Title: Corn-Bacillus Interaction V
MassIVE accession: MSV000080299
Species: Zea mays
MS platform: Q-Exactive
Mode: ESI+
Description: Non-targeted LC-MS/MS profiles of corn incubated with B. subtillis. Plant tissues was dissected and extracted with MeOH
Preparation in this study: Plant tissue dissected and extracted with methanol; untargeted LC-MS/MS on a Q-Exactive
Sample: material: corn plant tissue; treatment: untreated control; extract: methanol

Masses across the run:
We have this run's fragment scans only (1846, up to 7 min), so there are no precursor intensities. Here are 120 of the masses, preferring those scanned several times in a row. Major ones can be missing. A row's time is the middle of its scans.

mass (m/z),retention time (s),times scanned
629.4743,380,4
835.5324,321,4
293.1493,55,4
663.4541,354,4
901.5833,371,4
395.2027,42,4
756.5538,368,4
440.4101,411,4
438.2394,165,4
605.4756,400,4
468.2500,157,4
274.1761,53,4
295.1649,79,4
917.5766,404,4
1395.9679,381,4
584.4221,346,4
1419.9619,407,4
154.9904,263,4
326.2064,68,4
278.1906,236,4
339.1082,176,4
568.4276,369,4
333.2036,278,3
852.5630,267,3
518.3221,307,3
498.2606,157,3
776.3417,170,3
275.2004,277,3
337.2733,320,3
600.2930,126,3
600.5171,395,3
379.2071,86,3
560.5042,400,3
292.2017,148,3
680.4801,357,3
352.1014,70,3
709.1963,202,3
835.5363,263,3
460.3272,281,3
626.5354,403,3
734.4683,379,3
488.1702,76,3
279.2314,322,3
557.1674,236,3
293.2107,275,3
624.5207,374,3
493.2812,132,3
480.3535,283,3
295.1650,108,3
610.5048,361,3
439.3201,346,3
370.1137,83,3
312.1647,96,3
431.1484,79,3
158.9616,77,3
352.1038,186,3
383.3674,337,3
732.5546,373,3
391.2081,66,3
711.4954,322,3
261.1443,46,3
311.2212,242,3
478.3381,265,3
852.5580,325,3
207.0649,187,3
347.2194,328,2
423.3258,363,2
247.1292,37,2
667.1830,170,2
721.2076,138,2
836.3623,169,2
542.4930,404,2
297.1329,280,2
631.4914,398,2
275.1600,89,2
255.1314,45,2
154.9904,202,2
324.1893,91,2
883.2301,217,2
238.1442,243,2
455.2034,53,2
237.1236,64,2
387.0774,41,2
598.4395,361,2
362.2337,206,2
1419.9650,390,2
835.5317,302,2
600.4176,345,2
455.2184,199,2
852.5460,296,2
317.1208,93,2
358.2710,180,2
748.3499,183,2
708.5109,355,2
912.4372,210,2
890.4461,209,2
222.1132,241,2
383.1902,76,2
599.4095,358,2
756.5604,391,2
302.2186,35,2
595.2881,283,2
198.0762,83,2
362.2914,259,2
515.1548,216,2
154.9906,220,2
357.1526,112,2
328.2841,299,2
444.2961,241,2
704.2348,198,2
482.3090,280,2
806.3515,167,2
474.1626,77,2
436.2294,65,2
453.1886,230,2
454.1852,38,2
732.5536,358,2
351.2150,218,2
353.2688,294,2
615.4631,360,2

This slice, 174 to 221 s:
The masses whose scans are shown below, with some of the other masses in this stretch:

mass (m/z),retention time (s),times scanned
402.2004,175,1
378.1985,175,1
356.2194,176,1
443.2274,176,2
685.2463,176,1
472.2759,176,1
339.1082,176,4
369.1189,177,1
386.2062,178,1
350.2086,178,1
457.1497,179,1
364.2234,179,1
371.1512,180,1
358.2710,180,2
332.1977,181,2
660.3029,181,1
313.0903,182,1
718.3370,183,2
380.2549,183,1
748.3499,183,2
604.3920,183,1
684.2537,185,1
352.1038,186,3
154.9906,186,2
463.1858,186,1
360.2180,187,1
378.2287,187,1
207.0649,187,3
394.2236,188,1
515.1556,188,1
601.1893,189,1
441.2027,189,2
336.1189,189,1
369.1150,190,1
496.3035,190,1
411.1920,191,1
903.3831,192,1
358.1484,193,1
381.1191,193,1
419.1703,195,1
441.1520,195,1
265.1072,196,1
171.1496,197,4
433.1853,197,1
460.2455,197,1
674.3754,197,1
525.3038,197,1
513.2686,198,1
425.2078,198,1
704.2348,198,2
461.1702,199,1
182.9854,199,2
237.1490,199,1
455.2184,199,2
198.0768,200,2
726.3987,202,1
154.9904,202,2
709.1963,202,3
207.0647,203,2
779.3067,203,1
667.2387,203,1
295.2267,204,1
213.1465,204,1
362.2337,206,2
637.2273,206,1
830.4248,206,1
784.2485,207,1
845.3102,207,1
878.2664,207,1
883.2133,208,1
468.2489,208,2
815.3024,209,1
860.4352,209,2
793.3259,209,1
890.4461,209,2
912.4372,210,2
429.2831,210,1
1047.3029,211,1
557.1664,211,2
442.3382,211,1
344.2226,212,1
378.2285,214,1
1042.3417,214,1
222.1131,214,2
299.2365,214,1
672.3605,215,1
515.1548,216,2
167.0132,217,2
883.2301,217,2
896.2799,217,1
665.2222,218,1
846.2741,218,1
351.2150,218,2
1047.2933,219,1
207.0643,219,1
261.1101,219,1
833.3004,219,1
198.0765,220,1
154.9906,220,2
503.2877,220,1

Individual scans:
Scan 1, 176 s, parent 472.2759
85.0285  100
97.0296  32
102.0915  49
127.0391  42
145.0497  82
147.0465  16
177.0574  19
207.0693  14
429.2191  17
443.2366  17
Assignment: Composition C20H42NO11+; not identified further. (p = 1.00). Class: Fatty Acyls.
Annotated peaks: m/z 85.0285 C4H5O2+ | m/z 97.0296 C5H5O2+ | m/z 127.0391 C6H7O3+ | m/z 145.0497 C6H9O4+ | m/z 177.0574 C13H7N+• | m/z 207.0693 C14H9NO+•

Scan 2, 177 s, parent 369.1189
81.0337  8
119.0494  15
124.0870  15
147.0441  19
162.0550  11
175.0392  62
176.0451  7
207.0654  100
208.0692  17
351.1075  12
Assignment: Composition C17H21O9+; not identified further. (p = 1.00). Class: Cinnamic acids and derivatives.
Annotated peaks: m/z 81.0337 C5H5O+ | m/z 119.0494 C8H7O+ | m/z 147.0441 C9H7O2+ | m/z 175.0392 C10H7O3+ | m/z 207.0654 C11H11O4+ | m/z 351.1075 C17H19O8+

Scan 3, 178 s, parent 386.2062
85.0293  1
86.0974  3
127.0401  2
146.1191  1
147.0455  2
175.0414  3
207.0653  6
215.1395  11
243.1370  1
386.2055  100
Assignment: Likely formula C19H29N3O4 ([M+Na]+, ion C19H29N3NaO4+). (p = 0.91). Class: Polypeptides. This ion alone may not settle the call.
Annotated peaks: m/z 85.0293 C4H5O2+ | m/z 86.0974 C5H12N+ | m/z 127.0401 C6H7O3+ | m/z 207.0653 C11H11O4+ | m/z 386.2055 C19H29N3NaO4+ (precursor)

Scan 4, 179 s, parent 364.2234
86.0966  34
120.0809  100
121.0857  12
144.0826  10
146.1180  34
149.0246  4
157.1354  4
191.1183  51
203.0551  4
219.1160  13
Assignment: Elutes with scan 3, and together they fit one molecule, C19H29N3O4, as [M+Na]+ there and [M+H]+ here. The ion is then C19H30N3O4+.
Annotated peaks: m/z 86.0966 C5H12N+ | m/z 120.0809 C8H10N+ | m/z 146.1180 C7H16NO2+ | m/z 191.1183 C11H15N2O+ | m/z 219.1160 C17H15+
Possible structures for C19H29N3O4 [M+H]+ (probability): COC(=O)C(CC(C)C)NC(=O)C(Cc1ccccc1)NC(=O)C(C)N (in silico) 0.14 | something else 0.86

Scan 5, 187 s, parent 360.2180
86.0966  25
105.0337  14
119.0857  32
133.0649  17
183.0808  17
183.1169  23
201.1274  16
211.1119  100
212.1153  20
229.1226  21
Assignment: Best ion formula, uncertain: C21H30NO4+. (p = 0.81).
Annotated peaks: m/z 86.0966 C5H12N+ | m/z 105.0337 C7H5O+ | m/z 119.0857 C9H11+ | m/z 133.0649 C9H9O+ | m/z 183.0808 C13H11O+ | m/z 183.1169 C14H15+ | m/z 201.1274 C14H17O+ | m/z 211.1119 C15H15O+ | m/z 229.1226 C15H17O2+

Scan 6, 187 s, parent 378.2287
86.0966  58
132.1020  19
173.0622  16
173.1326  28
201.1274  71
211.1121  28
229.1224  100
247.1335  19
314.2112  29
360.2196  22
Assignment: Likely formula C21H31NO5 ([M+H]+, ion C21H32NO5+). (p = 0.94).
Annotated peaks: m/z 86.0966 C5H12N+ | m/z 132.1020 C6H14NO2+ | m/z 173.1326 C13H17+ | m/z 201.1274 C14H17O+ | m/z 229.1224 C15H17O2+ | m/z 247.1335 C15H19O3+ | m/z 314.2112 C20H28NO2+ | m/z 360.2196 C21H30NO4+

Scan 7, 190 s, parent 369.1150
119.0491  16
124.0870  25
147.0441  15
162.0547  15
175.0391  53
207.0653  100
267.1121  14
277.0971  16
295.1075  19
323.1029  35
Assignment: Best ion formula, uncertain: C17H21O9+. A better scan would help confirm this. (p = 0.83).
Annotated peaks: m/z 119.0491 C8H7O+ | m/z 147.0441 C9H7O2+ | m/z 175.0391 C10H7O3+ | m/z 207.0653 C11H11O4+

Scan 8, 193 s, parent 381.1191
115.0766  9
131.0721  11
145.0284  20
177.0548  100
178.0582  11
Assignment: Composition C18H21O9+; not identified further. (p = 0.96). Class: Cinnamic acids and derivatives.
Annotated peaks: m/z 145.0284 C9H5O2+ | m/z 177.0548 C10H9O3+

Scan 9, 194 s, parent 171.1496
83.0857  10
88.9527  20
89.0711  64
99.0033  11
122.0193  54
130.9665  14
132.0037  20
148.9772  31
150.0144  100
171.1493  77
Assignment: Best ion formula, uncertain: C9H19N2O+. This spectrum alone may not be enough to confirm it. Some main peaks are unassigned, so the spectrum may be mixed.

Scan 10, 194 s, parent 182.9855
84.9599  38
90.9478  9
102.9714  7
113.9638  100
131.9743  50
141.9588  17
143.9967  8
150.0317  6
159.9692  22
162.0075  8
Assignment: Reads as inorganic or metal-containing ion. (p = 0.80)

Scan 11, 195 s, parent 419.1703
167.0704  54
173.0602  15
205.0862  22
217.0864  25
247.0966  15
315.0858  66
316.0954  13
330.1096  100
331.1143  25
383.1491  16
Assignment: Likely syringaresinol, COc1cc(C2OCC3C(c4cc(OC)c(O)c(OC)c4)OCC23)cc(OC)c1O or a close isomer (C22H26O8, [M+H]+). (p = 0.80).
Annotated peaks: m/z 167.0704 C9H11O3+ | m/z 173.0602 C11H9O2+ | m/z 205.0862 C12H13O3+ | m/z 217.0864 C13H13O3+ | m/z 247.0966 C14H15O4+ | m/z 315.0858 C17H15O6+ | m/z 316.0954 C17H16O6+• | m/z 330.1096 C18H18O6+• | m/z 383.1491 C22H23O6+
Possible structures for C22H26O8 [M+H]+ (probability): syringaresinol, COc1cc(C2OCC3C(c4cc(OC)c(O)c(OC)c4)OCC23)cc(OC)c1O 0.42 | something else 0.58

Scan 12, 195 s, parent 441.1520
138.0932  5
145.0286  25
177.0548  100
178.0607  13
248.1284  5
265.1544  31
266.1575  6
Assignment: Elutes with scan 11, and the two masses fit one molecule, C22H26O8, as [M+H]+ there and [M+Na]+ here. So this ion is probably C22H26NaO8+.
Annotated peaks: m/z 145.0286 C9H5O2+ | m/z 177.0548 C10H9O3+ | m/z 265.1544 C17H22NaO+

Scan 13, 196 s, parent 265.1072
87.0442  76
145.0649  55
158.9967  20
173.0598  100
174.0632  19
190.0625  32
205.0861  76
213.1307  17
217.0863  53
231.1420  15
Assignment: Composition C14H17O5+; not identified further. (p = 1.00).
Annotated peaks: m/z 87.0442 C4H7O2+ | m/z 145.0649 C10H9O+ | m/z 173.0598 C11H9O2+ | m/z 190.0625 C11H10O3+• | m/z 205.0861 C12H13O3+ | m/z 217.0863 C13H13O3+
Possible structures for C14H16O5 [M+H]+ (probability): COC(=O)C=CC=Cc1cc(OC)c(O)c(OC)c1 0.12 | something else 0.88

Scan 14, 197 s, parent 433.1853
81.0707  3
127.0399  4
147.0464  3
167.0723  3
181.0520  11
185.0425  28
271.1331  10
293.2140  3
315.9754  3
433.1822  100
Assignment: Best ion formula, uncertain: C21H30NaO8+. (p = 0.51).
Annotated peaks: m/z 81.0707 C6H9+ | m/z 127.0399 C6H7O3+ | m/z 185.0425 C6H10NaO5+ | m/z 271.1331 C17H19O3+ | m/z 433.1822 C21H30NaO8+ (precursor)

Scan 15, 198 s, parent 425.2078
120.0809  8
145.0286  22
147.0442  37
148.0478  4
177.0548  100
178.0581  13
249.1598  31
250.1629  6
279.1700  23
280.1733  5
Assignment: Likely formula C24H28N2O5 ([M+H]+, ion C24H29N2O5+). (p = 0.98). Class: Cinnamic acids and derivatives.
Annotated peaks: m/z 120.0809 C8H10N+ | m/z 145.0286 C9H5O2+ | m/z 147.0442 C9H7O2+ | m/z 177.0548 C10H9O3+ | m/z 249.1598 C14H21N2O2+ | m/z 279.1700 C15H23N2O3+
Possible structures for C24H28N2O5 [M+H]+ (probability): COc1cc(C=CC(=O)NCCCCCNC(=O)C=Cc2ccc(O)cc2)ccc1O (in silico) 0.22 | something else 0.78

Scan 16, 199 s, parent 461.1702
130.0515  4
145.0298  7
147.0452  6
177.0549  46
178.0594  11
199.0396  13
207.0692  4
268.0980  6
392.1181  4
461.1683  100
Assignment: Likely formula C24H26N2O6 ([M+Na]+, ion C24H26N2NaO6+). (p = 0.76). Class: Cinnamic acids and derivatives.
Annotated peaks: m/z 147.0452 C9H7O2+ | m/z 177.0549 C10H9O3+ | m/z 199.0396 C12H7O3+ | m/z 268.0980 C16H14NO3+ | m/z 461.1683 C24H26N2NaO6+ (precursor)
Possible structures for C24H26N2O6 [M+Na]+ (probability): COc1cc(C=CC(=O)NCC=CCNC(=O)C=Cc2ccc(O)c(OC)c2)ccc1O (in silico) 0.10 | COc1cc(C=CC(=O)NC2CCC2NC(=O)C=Cc2ccc(O)c(OC)c2)ccc1O (in silico) 0.05 | COc1ccc(C=CC(=O)NC2CC(NC(=O)C=Cc3ccc(OC)c(O)c3)C2)cc1O 0.04 | COc1cc(C=CC(=O)N2CCN(C(=O)C=Cc3ccc(O)c(OC)c3)CC2)ccc1O 0.03 | something else 0.78

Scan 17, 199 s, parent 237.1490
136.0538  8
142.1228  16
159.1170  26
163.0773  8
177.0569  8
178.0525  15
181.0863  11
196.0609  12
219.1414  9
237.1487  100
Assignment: Likely formula C14H20O3 ([M+H]+, ion C14H21O3+).

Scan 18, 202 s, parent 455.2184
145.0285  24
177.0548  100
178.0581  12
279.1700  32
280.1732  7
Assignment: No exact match. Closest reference: Diferuloyl putrescine, COc1cc(C=CC(=O)NCCCCNC(=O)C=Cc2ccc(O)c(OC)c2)ccc1O ([M+H]+ 441.2020), shifted by +14.0157 (+CH2). That gives C25H30N2O6 ([M+H]+). Probably one more CH2 (methylated form or homolog); the site is not known. The link is tentative.
Annotated peaks: m/z 145.0285 C9H5O2+ | m/z 177.0548 C10H9O3+ | m/z 279.1700 C15H23N2O3+

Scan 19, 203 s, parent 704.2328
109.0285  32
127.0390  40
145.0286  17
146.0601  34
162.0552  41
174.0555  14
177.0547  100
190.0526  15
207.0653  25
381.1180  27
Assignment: Best ion formula, uncertain: C30H42NO18+. (p = 0.82). Class: Carboxylic acids and derivatives.
Annotated peaks: m/z 109.0285 C6H5O2+ | m/z 127.0390 C6H7O3+ | m/z 145.0286 C9H5O2+ | m/z 162.0552 C9H8NO2+ | m/z 174.0555 C10H8NO2+ | m/z 177.0547 C10H9O3+ | m/z 207.0653 C11H11O4+ | m/z 381.1180 C18H21O9+

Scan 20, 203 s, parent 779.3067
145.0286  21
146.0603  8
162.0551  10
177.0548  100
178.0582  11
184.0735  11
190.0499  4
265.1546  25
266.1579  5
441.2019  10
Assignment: Likely formula C40H46N2O14 ([M+H]+, ion C40H47N2O14+). A better scan would help confirm this. (p = 0.78).
Annotated peaks: m/z 145.0286 C9H5O2+ | m/z 146.0603 C9H8NO+ | m/z 162.0551 C9H8NO2+ | m/z 177.0548 C10H9O3+ | m/z 190.0499 C10H8NO3+ | m/z 265.1546 C14H21N2O3+ | m/z 441.2019 C24H29N2O6+

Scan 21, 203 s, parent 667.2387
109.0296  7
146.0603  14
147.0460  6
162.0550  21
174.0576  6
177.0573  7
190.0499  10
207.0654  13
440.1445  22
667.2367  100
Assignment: Composition C33H40NaO13+; not identified further. A better scan would help confirm this.

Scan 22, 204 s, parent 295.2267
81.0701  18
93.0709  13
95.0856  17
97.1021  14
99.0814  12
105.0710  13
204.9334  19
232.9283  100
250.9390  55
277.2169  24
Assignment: Best ion formula, uncertain: C18H31O3+. Some main peaks are unassigned, so the spectrum may be mixed.

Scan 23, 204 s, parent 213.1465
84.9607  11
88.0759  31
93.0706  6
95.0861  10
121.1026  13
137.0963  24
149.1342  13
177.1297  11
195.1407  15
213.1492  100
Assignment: Likely formula C12H20O3 ([M+H]+, ion C12H21O3+).

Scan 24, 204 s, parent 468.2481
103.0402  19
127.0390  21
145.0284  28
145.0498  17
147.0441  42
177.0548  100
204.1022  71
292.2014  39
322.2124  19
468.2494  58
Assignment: Composition C26H34N3O5+; not identified further. (p = 1.00). Class: Cinnamic acids and derivatives.
Annotated peaks: m/z 103.0402 C4H7O3+ | m/z 127.0390 C6H7O3+ | m/z 145.0284 C9H5O2+ | m/z 145.0498 C6H9O4+ | m/z 147.0441 C9H7O2+ | m/z 177.0548 C10H9O3+ | m/z 204.1022 C12H14NO2+ | m/z 292.2014 C16H26N3O2+ | m/z 322.2124 C17H28N3O3+ | m/z 468.2494 C26H34N3O5+ (precursor)

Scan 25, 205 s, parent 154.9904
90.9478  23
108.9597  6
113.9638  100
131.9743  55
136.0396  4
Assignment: Reads as inorganic or metal-containing ion. (p = 0.80)

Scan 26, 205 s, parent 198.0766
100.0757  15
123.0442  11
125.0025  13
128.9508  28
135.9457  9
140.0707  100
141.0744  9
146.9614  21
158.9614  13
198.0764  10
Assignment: Best ion formula, uncertain: C9H12NO4+. This spectrum alone may not be enough to confirm it. (p = 0.75).
Annotated peaks: m/z 100.0757 C5H10NO+ | m/z 123.0442 C7H7O2+ | m/z 140.0707 C7H10NO2+ | m/z 198.0764 C9H12NO4+ (precursor)
Possible structures for C9H11NO4 [M+H]+ (probability): 2-hydroxy-N-(2-hydroxy-4-methoxyphenyl)acetamide, COc1ccc(NC(=O)CO)c(O)c1 0.12 | something else 0.88

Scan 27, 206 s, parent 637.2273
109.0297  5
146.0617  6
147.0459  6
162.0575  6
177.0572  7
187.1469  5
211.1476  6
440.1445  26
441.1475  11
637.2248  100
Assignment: Likely formula C32H38O12 ([M+Na]+, ion C32H38NaO12+). (p = 0.89).
Annotated peaks: m/z 211.1476 C16H19+ | m/z 637.2248 C32H38NaO12+ (precursor)
Possible structures for C32H38O12 [M+Na]+ (probability): buddlenol C, COc1cc(C(O)C(CO)Oc2c(OC)cc(C3OCC4C(c5cc(OC)c(O)c(OC)c5)OCC34)cc2OC)ccc1O 0.44 | COc1cc(C(O)C(OC)Oc2c(OC)cc(C3OCC4C(c5cc(OC)c(O)c(OC)c5)OCC34)cc2OC)ccc1O 0.04 | COc1cc(C(O)C(CO)Oc2c(OC)cc(C3OC(c4cc(OC)c(O)c(OC)c4)C4COCC34)cc2OC)ccc1O 0.04 | COc1cc(C2OCC3C(c4cc(OC)c(OC(CO)C(O)c5cccc(O)c5OC)c(OC)c4)OCC23)cc(OC)c1O 0.04 | COc1ccc(C(O)C(CO)Oc2c(OC)cc(C3OCC4C(c5cc(OC)c(O)c(OC)c5)OCC34)cc2OC)cc1O 0.03 | something else 0.41

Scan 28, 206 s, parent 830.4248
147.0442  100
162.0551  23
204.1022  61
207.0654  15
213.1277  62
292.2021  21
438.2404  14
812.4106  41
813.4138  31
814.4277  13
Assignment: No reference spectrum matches. Formula: undetermined. Neutral losses: H2O to 812.4106.

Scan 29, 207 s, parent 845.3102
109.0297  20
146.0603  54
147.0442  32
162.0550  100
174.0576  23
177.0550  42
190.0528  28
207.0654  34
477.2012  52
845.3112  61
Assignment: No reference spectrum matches. Formula: undetermined.

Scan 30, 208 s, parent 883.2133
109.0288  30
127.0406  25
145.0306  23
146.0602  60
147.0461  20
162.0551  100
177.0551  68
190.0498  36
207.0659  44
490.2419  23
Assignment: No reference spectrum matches. Formula: undetermined.

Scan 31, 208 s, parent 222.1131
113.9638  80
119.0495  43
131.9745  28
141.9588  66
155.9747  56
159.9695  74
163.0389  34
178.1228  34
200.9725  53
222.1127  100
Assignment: Composition C12H16NO3+; not identified further. A better scan would help confirm this. Some main peaks are unassigned, so the spectrum may be mixed.

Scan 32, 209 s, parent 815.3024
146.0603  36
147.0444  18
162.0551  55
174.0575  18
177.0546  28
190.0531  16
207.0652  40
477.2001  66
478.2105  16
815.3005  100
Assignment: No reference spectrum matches. Formula: undetermined.

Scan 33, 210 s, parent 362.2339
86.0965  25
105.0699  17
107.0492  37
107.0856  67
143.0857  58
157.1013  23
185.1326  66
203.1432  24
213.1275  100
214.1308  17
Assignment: Composition C21H32NO4+; not identified further. (p = 0.96).
Annotated peaks: m/z 86.0965 C5H12N+ | m/z 105.0699 C8H9+ | m/z 107.0492 C7H7O+ | m/z 107.0856 C8H11+ | m/z 143.0857 C11H11+ | m/z 157.1013 C12H13+ | m/z 185.1326 C14H17+ | m/z 203.1432 C14H19O+ | m/z 213.1275 C15H17O+

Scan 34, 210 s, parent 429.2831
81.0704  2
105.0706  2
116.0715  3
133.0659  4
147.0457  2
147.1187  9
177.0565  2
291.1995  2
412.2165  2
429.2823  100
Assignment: Composition C21H42NaO7+; not identified further. This ion alone may not settle the call.

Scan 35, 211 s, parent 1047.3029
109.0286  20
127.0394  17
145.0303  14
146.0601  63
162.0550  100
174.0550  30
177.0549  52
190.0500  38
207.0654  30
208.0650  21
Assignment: Best ion formula, uncertain: C46H56NaO26+. This ion alone may not settle the call. Some main peaks are unassigned, so the spectrum may be mixed.

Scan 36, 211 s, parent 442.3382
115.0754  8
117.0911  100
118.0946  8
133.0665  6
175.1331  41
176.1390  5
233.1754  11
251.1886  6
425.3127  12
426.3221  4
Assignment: [M+NH4]+ of C21H44O8, probably PPG (7), CC(O)COC(C)COC(C)COC(C)COC(C)COC(C)COC(C)CO. (p = 0.75). Class: Organooxygen compounds.
Annotated peaks: m/z 115.0754 C6H11O2+ | m/z 117.0911 C6H13O2+ | m/z 175.1331 C9H19O3+ | m/z 233.1754 C12H25O4+ | m/z 425.3127 C21H45O8+
Possible structures for C21H44O8 [M+NH4]+ (probability): PPG (7), CC(O)COC(C)COC(C)COC(C)COC(C)COC(C)COC(C)CO 0.75 | CC(O)COCC(C)OCC(C)OCC(C)OCC(C)OCC(C)OCC(C)O 0.04 | something else 0.21

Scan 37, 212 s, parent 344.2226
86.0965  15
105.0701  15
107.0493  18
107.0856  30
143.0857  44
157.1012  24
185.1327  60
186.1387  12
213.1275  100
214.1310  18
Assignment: Composition C21H30NO3+; not identified further. (p = 0.93).
Annotated peaks: m/z 86.0965 C5H12N+ | m/z 105.0701 C8H9+ | m/z 107.0493 C7H7O+ | m/z 107.0856 C8H11+ | m/z 143.0857 C11H11+ | m/z 157.1012 C12H13+ | m/z 185.1327 C14H17+ | m/z 213.1275 C15H17O+

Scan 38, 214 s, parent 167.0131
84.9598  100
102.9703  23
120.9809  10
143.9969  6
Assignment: Reads as inorganic or metal-containing ion. (p = 0.80)

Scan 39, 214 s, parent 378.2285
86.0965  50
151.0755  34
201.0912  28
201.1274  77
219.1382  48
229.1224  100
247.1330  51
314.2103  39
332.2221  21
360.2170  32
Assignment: Likely formula C21H31NO5 ([M+H]+, ion C21H32NO5+). (p = 0.96).
Annotated peaks: m/z 86.0965 C5H12N+ | m/z 151.0755 C9H11O2+ | m/z 201.0912 C13H13O2+ | m/z 201.1274 C14H17O+ | m/z 219.1382 C14H19O2+ | m/z 229.1224 C15H17O2+ | m/z 247.1330 C15H19O3+ | m/z 314.2103 C20H28NO2+ | m/z 332.2221 C20H30NO3+ | m/z 360.2170 C21H30NO4+

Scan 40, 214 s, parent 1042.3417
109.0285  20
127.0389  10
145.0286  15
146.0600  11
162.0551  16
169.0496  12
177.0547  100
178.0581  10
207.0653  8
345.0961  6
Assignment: Best ion formula, uncertain: C46H60NO26+. (p = 0.61).
Annotated peaks: m/z 109.0285 C6H5O2+ | m/z 127.0389 C6H7O3+ | m/z 145.0286 C9H5O2+ | m/z 162.0551 C9H8NO2+ | m/z 169.0496 C8H9O4+ | m/z 177.0547 C10H9O3+ | m/z 207.0653 C11H11O4+ | m/z 345.0961 C18H17O7+

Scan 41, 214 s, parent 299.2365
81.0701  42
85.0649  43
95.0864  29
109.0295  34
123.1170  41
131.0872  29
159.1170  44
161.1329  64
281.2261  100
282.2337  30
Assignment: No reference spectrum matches. Formula candidates: C21H31O+ 0.93. If C21H31O+: fragments: 281.2261 C21H29+, 161.1329 C12H17+, 159.1170 C12H15+, 123.1170 C9H15+, 95.0864 C7H11+, 85.0649 C5H9O+, 81.0701 C6H9+. Neutral losses: H2O to 281.2261.

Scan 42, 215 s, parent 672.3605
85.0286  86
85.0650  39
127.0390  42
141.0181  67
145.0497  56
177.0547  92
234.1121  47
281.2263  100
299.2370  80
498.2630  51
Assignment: Composition C33H54NO13+; not identified further. (p = 0.90). Class: Steroids and steroid derivatives.
Annotated peaks: m/z 85.0286 C4H5O2+ | m/z 85.0650 C5H9O+ | m/z 127.0390 C6H7O3+ | m/z 141.0181 C6H5O4+ | m/z 145.0497 C6H9O4+ | m/z 177.0547 C10H9O3+ | m/z 234.1121 C13H16NO3+ | m/z 281.2263 C21H29+ | m/z 299.2370 C21H31O+

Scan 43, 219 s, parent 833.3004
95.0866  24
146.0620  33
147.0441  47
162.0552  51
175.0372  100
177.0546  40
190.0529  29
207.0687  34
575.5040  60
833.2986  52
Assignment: Likely formula C42H50O16 ([M+Na]+, ion C42H50NaO16+). A better scan would help confirm this. (p = 0.70).
Annotated peaks: m/z 95.0866 C7H11+ | m/z 147.0441 C9H7O2+ | m/z 175.0372 C8H8NaO3+ | m/z 177.0546 C10H9O3+ | m/z 833.2986 C42H50NaO16+ (precursor)
Possible structures for C42H50O16 [M+Na]+ (probability): COc1cc(C(O)C(CO)Oc2c(OC)cc(C3OCC4C(c5cc(OC)c(OC(CO)C(O)c6ccc(O)c(OC)c6)c(OC)c5)OCC34)cc2OC)ccc1O 0.14 | COc1cc(C(O)C(CO)Oc2ccc(C(O)C(CO)Oc3c(OC)cc(C4OCC5C(c6cc(OC)c(O)c(OC)c6)OCC45)cc3OC)cc2OC)ccc1O 0.03 | COc1cc(C(O)C(CO)Oc2c(OC)cc(C(O)C(CO)Oc3c(OC)cc(C4Oc5c(OC)cc(C=CCO)cc5C4CO)cc3OC)cc2OC)ccc1O 0.03 | COc1cc(C(O)C(CO)Oc2c(OC)cc(C3OCC4C(c5cc(OC)c(OC(CO)C(O)c6cccc(O)c6OC)c(OC)c5)OCC34)cc2OC)ccc1O 0.03 | something else 0.77

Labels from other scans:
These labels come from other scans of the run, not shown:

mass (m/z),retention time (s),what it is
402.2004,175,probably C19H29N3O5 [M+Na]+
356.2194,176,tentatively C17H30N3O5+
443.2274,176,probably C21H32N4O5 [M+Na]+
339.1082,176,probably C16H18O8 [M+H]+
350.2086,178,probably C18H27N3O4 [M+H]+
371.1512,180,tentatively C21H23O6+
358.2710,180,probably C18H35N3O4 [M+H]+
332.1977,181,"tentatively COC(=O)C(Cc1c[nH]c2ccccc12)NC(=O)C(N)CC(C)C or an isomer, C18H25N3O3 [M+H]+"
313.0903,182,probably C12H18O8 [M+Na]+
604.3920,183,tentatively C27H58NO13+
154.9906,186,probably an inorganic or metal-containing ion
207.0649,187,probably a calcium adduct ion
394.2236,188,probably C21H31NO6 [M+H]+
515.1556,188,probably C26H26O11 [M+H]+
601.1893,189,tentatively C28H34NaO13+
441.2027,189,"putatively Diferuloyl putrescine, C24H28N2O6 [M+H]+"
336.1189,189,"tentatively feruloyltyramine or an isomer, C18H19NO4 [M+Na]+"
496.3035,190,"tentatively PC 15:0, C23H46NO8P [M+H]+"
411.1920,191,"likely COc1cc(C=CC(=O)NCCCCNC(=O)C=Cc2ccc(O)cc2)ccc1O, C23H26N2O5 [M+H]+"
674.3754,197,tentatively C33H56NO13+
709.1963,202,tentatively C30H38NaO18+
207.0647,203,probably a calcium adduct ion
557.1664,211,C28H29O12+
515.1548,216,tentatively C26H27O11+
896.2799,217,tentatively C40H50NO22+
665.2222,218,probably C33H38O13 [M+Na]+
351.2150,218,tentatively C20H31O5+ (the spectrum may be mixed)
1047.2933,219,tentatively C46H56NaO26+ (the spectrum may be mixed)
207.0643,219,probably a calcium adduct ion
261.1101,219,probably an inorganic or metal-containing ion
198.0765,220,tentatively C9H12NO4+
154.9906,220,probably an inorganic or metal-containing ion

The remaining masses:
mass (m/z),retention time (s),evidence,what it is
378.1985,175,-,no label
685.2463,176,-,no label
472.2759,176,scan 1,C20H42NO11+
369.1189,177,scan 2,C17H21O9+
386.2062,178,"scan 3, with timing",probably [M+Na]+ of the molecule that gives 364.2234 (C19H29N3O4)
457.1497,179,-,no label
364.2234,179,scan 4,probably C19H29N3O4 [M+H]+
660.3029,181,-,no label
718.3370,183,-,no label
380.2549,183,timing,probably [M+Na]+ of the molecule that gives 358.2710 (C18H35N3O4)
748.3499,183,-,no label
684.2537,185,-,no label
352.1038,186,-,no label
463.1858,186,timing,probably [M+Na]+ of the molecule that gives 441.2027 (putatively Diferuloyl putrescine)
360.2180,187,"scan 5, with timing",probably [M+H-H2O]+ of the molecule that gives 378.2287 (C21H31NO5)
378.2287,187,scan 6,probably C21H31NO5 [M+H]+
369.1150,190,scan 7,tentatively C17H21O9+
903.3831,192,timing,probably [2M+Na]+ of the molecule that gives 441.2027 (putatively Diferuloyl putrescine)
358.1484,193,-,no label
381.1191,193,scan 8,C18H21O9+
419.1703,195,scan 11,"likely syringaresinol or an isomer, C22H26O8 [M+H]+"
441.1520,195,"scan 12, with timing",probably [M+Na]+ of the molecule that gives 419.1703 (likely syringaresinol or an isomer)
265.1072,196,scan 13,C14H17O5+
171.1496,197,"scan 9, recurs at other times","tentatively C9H19N2O+ (the spectrum may be mixed) (perhaps background, or a peak's tail)"
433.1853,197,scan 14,tentatively C21H30NaO8+
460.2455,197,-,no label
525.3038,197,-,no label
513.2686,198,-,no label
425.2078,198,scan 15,probably C24H28N2O5 [M+H]+
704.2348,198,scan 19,tentatively C30H42NO18+
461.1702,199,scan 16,probably C24H26N2O6 [M+Na]+
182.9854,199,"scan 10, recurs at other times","probably an inorganic or metal-containing ion (perhaps background, or a peak's tail)"
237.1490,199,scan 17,probably C14H20O3 [M+H]+
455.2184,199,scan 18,probably C25H30N2O6 [M+H]+
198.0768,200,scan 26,tentatively C9H12NO4+
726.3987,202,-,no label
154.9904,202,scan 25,probably an inorganic or metal-containing ion
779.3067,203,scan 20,probably C40H46N2O14 [M+H]+
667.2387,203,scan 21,probably C33H40NaO13+
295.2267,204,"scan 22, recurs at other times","tentatively C18H31O3+ (the spectrum may be mixed) (perhaps background, or a peak's tail)"
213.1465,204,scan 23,probably C12H20O3 [M+H]+
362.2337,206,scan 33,C21H32NO4+
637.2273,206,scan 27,probably C32H38O12 [M+Na]+
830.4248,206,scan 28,no label
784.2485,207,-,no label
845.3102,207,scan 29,no label
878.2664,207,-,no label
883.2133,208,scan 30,no label
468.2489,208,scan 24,C26H34N3O5+
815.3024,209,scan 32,no label
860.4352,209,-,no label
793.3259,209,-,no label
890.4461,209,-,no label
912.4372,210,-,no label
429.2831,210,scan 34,probably C21H42NaO7+
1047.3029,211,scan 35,tentatively C46H56NaO26+ (the spectrum may be mixed)
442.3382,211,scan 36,"likely PPG (7), C21H44O8 [M+NH4]+, usually a lab contaminant"
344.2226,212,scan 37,C21H30NO3+
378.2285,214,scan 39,probably C21H31NO5 [M+H]+
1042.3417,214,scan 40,tentatively C46H60NO26+
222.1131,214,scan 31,probably C12H16NO3+ (the spectrum may be mixed)
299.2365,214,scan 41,no label
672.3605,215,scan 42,C33H54NO13+
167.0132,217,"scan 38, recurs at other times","probably an inorganic or metal-containing ion (perhaps background, or a peak's tail)"
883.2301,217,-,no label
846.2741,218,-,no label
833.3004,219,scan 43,probably C42H50O16 [M+Na]+
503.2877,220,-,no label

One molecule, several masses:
- At 179 s, 2 masses probably come from one molecule, C19H29N3O4: 364.2234 [M+H]+ and 386.2062 [M+Na]+.
- At 180 s, 2 masses probably come from one molecule, C18H35N3O4: 358.2710 [M+H]+ and 380.2549 [M+Na]+.
- At 187 s, 2 masses probably come from one molecule, C21H31NO5: 378.2287 [M+H]+ and 360.2180 [M+H-H2O]+.
- At 189 s, 3 masses probably come from one molecule, putatively Diferuloyl putrescine (C24H28N2O6): 441.2027 [M+H]+, 463.1858 [M+Na]+ and 903.3831 [2M+Na]+.
- At 195 s, 2 masses probably come from one molecule, likely syringaresinol or an isomer (C22H26O8): 419.1703 [M+H]+ and 441.1520 [M+Na]+.